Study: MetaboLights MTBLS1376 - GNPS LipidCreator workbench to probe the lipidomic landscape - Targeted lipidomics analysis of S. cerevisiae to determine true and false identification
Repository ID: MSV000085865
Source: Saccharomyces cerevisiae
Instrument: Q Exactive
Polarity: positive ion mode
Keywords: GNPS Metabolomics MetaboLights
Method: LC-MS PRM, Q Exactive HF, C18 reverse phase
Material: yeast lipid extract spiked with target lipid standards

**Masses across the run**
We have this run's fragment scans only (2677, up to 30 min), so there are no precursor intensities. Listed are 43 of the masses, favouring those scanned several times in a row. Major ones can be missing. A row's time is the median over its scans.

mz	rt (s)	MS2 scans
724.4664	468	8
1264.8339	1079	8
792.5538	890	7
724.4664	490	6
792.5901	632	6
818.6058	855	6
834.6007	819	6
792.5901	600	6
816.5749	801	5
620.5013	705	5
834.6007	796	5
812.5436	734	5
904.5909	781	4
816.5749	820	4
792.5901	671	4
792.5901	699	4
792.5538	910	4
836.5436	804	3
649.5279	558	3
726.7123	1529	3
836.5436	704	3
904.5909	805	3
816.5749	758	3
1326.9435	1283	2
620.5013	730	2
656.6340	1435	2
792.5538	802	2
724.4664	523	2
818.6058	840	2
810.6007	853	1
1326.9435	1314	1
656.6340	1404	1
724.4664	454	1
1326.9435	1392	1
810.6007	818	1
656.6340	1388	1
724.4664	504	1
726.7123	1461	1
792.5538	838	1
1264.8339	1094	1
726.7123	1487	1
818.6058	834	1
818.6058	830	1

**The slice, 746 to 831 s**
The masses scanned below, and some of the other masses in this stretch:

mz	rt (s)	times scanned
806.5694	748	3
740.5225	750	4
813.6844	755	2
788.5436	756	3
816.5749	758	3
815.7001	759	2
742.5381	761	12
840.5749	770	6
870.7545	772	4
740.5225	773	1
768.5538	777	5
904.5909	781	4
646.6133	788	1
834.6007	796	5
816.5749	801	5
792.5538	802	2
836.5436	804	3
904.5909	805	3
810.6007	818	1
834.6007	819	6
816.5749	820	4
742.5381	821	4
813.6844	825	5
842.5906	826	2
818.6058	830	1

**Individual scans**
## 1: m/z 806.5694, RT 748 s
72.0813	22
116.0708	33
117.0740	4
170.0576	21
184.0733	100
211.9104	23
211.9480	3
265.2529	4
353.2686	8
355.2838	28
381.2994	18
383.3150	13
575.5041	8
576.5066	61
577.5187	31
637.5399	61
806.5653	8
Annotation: Level 3: PC 38:6 | C46H80NO8P | [M+H]+.
Assigned peaks:
- 72.0813 C4H10N+
- 116.0708 C5H10NO2+
- 170.0576 C4H13NO4P+
- 184.0733 C5H15NO4P+
- 353.2686 C21H37O4+
- 355.2838 C21H39O4+
- 381.2994 C23H41O4+
- 383.3150 C23H43O4+
- 575.5041 C37H67O4+
- 577.5187 C37H69O4+
- 806.5653 C46H81NO8P+ (precursor)

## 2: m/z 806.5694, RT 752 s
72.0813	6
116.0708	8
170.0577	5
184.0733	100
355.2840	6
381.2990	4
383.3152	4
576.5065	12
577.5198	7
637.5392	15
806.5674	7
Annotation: Level 3: PC 38:6 | C46H80NO8P | [M+H]+.
Assigned peaks:
- 72.0813 C4H10N+
- 116.0708 C5H10NO2+
- 170.0577 C4H13NO4P+
- 184.0733 C5H15NO4P+
- 355.2840 C21H39O4+
- 577.5198 C37H69O4+
- 806.5674 C46H81NO8P+ (precursor)

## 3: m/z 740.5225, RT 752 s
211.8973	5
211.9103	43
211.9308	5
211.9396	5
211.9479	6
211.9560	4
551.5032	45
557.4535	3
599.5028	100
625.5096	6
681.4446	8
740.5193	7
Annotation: [M+H]+ of PE 36:4, C41H74NO8P (rule-based lipid annotation). Sum composition; the individual chains are not resolved.
Assigned peaks:
- 551.5032 C35H67O4+
- 599.5028 C39H67O4+
- 740.5193 C41H75NO8P+ (precursor)

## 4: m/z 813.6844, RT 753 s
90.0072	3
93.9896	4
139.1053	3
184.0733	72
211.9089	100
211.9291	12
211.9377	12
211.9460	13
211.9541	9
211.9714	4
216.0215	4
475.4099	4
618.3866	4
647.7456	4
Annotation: SM 42:2;O2, C47H93N2O6P, [M+H]+; sphingomyelin by its class-specific fragments.
Assigned peaks:
- 184.0733 C5H15NO4P+

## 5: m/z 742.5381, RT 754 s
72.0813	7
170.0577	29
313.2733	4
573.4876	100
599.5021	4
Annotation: C41H77NO8P+; most likely C41H76NO8P as [M+H]+. No structure assigned. Likely class: Glycerophospholipids.
Assigned peaks:
- 72.0813 C4H10N+
- 170.0577 C4H13NO4P+
- 313.2733 C19H37O3+
- 573.4876 C37H65O4+
Chance of each structure for C41H76NO8P [M+H]+:
- CCCCCC=CCC=CCC=CCCCCC(=O)OCC(COP(=O)(O)OCCN(C)C)OC(=O)CCCCCCCCCCCCCCC (9%)
- CCCCCC=CCC=CCCCCCCCC(=O)OC(COC(=O)CCCCCCCC=CCCCCCC)COP(=O)(O)OCCN(C)C (6%)
- CCCCC=CCCCCCCCC(=O)OC(COC(=O)CCCCCCCCCC=CCC=CCCCCC)COP(=O)(O)OCCN(C)C (3%)
- not listed (82%)

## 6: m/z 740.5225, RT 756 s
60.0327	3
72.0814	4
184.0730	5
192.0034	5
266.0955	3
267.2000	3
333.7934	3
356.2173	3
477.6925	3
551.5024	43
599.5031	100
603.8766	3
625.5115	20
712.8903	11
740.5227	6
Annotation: Lipid: PE 36:4 (C41H74NO8P, [M+H]+).
Assigned peaks:
- 551.5024 C35H67O4+
- 599.5031 C39H67O4+
- 740.5227 C41H75NO8P+ (precursor)

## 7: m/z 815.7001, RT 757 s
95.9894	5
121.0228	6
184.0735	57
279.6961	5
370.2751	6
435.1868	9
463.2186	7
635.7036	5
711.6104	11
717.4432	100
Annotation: sphingomyelin; SM 42:1;O2; C47H95N2O6P; [M+H]+.
Assigned peaks:
- 184.0735 C5H15NO4P+
- 370.2751 C24H36NO2+

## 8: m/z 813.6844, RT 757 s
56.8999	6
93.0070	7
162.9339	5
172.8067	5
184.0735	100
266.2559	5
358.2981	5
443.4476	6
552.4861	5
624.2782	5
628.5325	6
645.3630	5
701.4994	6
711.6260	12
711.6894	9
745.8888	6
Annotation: sphingomyelin; SM 42:2;O2; C47H93N2O6P; [M+H]+.
Assigned peaks:
- 184.0735 C5H15NO4P+

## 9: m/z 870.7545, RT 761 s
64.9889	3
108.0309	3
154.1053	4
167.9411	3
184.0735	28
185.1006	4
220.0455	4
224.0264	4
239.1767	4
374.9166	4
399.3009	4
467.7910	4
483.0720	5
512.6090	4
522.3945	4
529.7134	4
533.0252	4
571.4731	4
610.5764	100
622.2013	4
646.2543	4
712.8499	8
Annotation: Tentative composition C55H100NO6+.
Assigned peaks:
- 571.4731 C37H63O4+
- 610.5764 C38H76NO4+

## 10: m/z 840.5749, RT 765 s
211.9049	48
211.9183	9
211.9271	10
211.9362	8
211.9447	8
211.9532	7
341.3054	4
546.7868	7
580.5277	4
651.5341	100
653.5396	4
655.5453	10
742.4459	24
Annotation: [M+NH4]+ of PG 40:6, C46H79O10P (rule-based lipid annotation).
Assigned peaks:
- 341.3054 C21H41O3+

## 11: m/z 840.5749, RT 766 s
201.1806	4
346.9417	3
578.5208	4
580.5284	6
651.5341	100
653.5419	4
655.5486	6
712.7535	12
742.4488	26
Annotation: Lipid: PG 40:6 (C46H79O10P, [M+NH4]+).

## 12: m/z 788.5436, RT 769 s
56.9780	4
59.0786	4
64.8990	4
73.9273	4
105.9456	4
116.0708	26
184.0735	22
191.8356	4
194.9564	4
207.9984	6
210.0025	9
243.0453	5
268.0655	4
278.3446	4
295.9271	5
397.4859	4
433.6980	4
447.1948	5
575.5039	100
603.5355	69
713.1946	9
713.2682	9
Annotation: Level 3: PS 36:2 | C42H78NO10P | [M+H]+.
Assigned peaks:
- 116.0708 C5H10NO2+
- 575.5039 C37H67O4+
- 603.5355 C39H71O4+

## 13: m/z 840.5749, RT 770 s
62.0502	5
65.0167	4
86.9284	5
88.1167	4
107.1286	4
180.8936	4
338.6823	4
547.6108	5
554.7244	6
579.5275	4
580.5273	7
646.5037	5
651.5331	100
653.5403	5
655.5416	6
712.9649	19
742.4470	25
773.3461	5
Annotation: Fragments are those of a phosphatidylglycerol (or its isomer BMP). Mass fits PG 40:6, C46H79O10P, as [M+NH4]+.
Assigned peaks:
- 646.5037 C39H68NO6+
- 651.5331 C36H76O7P+
- 655.5416 C39H76O5P+

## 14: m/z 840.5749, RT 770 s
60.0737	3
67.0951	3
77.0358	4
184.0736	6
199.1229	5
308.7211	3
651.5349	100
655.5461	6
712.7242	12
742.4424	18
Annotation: PG 40:6, C46H79O10P, [M+NH4]+; phosphatidylglycerol (or its isomer BMP) by its class-specific fragments.

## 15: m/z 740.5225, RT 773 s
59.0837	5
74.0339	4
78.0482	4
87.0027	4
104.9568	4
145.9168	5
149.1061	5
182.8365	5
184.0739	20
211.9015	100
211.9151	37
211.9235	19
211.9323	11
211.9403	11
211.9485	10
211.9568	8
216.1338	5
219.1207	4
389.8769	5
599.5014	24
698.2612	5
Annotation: Ion formula C41H75NO8P+; adduct and structure open. Some main peaks are unassigned, so the spectrum may be mixed.

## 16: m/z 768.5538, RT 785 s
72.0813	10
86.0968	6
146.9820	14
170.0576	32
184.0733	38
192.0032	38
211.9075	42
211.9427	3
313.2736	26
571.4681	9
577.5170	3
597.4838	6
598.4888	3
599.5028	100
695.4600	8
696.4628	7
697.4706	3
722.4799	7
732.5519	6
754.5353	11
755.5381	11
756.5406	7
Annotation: Ion formula C43H79NO8P+; adduct and structure open. Likely class: Glycerophospholipids.
Assigned peaks:
- 72.0813 C4H10N+
- 86.0968 C5H12N+
- 170.0576 C4H13NO4P+
- 184.0733 C5H15NO4P+
- 313.2736 C19H37O3+
- 599.5028 C39H67O4+

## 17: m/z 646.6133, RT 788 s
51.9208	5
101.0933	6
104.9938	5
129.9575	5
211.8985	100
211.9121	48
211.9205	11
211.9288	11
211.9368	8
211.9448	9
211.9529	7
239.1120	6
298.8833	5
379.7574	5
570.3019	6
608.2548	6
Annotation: Reads as inorganic or metal-containing ion.

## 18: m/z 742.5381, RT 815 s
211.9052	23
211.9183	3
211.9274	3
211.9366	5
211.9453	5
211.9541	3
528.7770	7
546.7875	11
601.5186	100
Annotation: PE 36:3, C41H76NO8P, [M+H]+; phosphatidylethanolamine by its class-specific fragments. Only the total of carbons and double bonds is known.
Assigned peaks:
- 601.5186 C39H69O4+

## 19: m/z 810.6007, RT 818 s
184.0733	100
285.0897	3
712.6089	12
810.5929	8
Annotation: Level 3: PC 38:4 | C46H84NO8P | [M+H]+.
Assigned peaks:
- 184.0733 C5H15NO4P+
- 810.5929 C46H85NO8P+ (precursor)

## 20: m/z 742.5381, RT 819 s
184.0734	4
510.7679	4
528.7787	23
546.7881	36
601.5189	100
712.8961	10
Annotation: [M+H]+ of PE 36:3, C41H76NO8P (rule-based lipid annotation). Only the total of carbons and double bonds is known.
Assigned peaks:
- 601.5189 C39H69O4+

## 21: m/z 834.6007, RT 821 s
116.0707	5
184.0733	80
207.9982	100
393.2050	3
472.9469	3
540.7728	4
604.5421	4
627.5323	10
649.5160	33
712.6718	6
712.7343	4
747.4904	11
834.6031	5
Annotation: Lipid: PC 40:6 (C48H84NO8P, [M+H]+).
Assigned peaks:
- 116.0707 C5H10NO2+
- 184.0733 C5H15NO4P+
- 604.5421 C35H75NO4P+
- 649.5160 C36H74O7P+
- 834.6031 C48H85NO8P+ (precursor)

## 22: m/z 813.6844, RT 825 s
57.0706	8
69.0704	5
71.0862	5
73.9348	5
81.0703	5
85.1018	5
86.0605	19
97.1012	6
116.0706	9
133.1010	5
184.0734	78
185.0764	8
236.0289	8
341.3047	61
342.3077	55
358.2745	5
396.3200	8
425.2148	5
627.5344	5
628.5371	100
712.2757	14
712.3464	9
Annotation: [M+H]+ of SM 42:2;O2, C47H93N2O6P (rule-based lipid annotation).
Assigned peaks:
- 57.0706 C4H9+
- 69.0704 C5H9+
- 71.0862 C5H11+
- 81.0703 C6H9+
- 85.1018 C6H13+
- 86.0605 C4H8NO+
- 97.1012 C7H13+
- 116.0706 C5H10NO2+
- 133.1010 C10H13+
- 184.0734 C5H15NO4P+
- 341.3047 C21H41O3+
- 358.2745 C23H36NO2+

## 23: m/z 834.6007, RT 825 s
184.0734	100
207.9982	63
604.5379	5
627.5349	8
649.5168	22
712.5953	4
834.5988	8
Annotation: Level 3: PC 40:6 | C48H84NO8P | [M+H]+.
Assigned peaks:
- 184.0734 C5H15NO4P+
- 627.5349 C41H71O4+
- 649.5168 C36H74O7P+
- 834.5988 C48H85NO8P+ (precursor)

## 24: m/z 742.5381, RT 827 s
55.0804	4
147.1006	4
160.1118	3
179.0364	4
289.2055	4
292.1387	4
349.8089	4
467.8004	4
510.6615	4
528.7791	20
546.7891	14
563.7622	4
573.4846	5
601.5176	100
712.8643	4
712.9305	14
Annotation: PE 36:3, C41H76NO8P, [M+H]+; phosphatidylethanolamine by its class-specific fragments.

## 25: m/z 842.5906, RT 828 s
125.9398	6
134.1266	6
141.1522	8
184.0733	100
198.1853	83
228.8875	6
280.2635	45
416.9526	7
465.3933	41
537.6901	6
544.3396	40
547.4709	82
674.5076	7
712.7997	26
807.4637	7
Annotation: Tentative composition C46H85NO10P+.
Assigned peaks:
- 184.0733 C5H15NO4P+
- 198.1853 C12H24NO+
- 280.2635 C18H34NO+
- 465.3933 C29H53O4+
- 544.3396 C28H51NO7P+

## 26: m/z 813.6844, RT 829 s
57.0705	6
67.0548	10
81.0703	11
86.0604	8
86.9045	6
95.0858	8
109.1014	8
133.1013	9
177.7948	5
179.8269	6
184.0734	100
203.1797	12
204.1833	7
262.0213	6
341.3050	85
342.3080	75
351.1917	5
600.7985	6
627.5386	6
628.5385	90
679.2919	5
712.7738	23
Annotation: [M+H]+ of SM 42:2;O2, C47H93N2O6P (rule-based lipid annotation). Sum composition; the individual chains are not resolved.
Assigned peaks:
- 57.0705 C4H9+
- 67.0548 C5H7+
- 81.0703 C6H9+
- 86.0604 C4H8NO+
- 95.0858 C7H11+
- 109.1014 C8H13+
- 133.1013 C10H13+
- 184.0734 C5H15NO4P+
- 203.1797 C15H23+
- 341.3050 C21H41O3+

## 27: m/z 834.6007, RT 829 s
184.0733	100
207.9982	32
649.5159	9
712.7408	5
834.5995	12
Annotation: phosphatidylcholine; PC 40:6; C48H84NO8P; [M+H]+.
Assigned peaks:
- 184.0733 C5H15NO4P+
- 649.5159 C36H74O7P+
- 834.5995 C48H85NO8P+ (precursor)

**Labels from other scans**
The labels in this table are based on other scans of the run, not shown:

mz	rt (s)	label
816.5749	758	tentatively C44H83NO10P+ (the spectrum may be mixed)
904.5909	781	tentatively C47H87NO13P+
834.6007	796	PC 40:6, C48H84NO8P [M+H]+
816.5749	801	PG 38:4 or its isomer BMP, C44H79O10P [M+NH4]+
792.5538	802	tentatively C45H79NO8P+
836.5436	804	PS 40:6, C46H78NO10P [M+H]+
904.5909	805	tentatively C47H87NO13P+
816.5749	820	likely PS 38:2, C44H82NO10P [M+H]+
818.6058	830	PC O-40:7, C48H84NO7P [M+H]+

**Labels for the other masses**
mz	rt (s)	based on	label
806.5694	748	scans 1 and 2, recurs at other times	PC 38:6, C46H80NO8P [M+H]+ (perhaps background, or a peak's tail)
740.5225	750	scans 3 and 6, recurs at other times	PE 36:4, C41H74NO8P [M+H]+ (perhaps background, or a peak's tail)
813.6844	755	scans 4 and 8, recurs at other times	SM 42:2;O2, C47H93N2O6P [M+H]+ (perhaps background, or a peak's tail)
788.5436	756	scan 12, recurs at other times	PS 36:2, C42H78NO10P [M+H]+ (perhaps background, or a peak's tail)
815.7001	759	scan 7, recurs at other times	SM 42:1;O2, C47H95N2O6P [M+H]+ (perhaps background, or a peak's tail)
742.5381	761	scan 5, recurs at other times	probably C41H76NO8P [M+H]+ (perhaps background, or a peak's tail)
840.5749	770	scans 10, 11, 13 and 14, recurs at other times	PG 40:6 or its isomer BMP, C46H79O10P [M+NH4]+ (perhaps background, or a peak's tail)
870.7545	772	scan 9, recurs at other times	tentatively C55H100NO6+ (perhaps background, or a peak's tail)
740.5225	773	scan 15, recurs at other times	probably C41H75NO8P+ (the spectrum may be mixed) (perhaps background, or a peak's tail)
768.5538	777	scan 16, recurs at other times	C43H79NO8P+ (perhaps background, or a peak's tail)
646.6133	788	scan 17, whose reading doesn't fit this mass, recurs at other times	unknown (perhaps background, or a peak's tail)
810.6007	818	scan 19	PC 38:4, C46H84NO8P [M+H]+
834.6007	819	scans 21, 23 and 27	PC 40:6, C48H84NO8P [M+H]+
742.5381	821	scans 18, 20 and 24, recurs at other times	PE 36:3, C41H76NO8P [M+H]+ (perhaps background, or a peak's tail)
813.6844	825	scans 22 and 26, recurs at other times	SM 42:2;O2, C47H93N2O6P [M+H]+ (perhaps background, or a peak's tail)
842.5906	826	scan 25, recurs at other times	tentatively C46H85NO10P+ (perhaps background, or a peak's tail)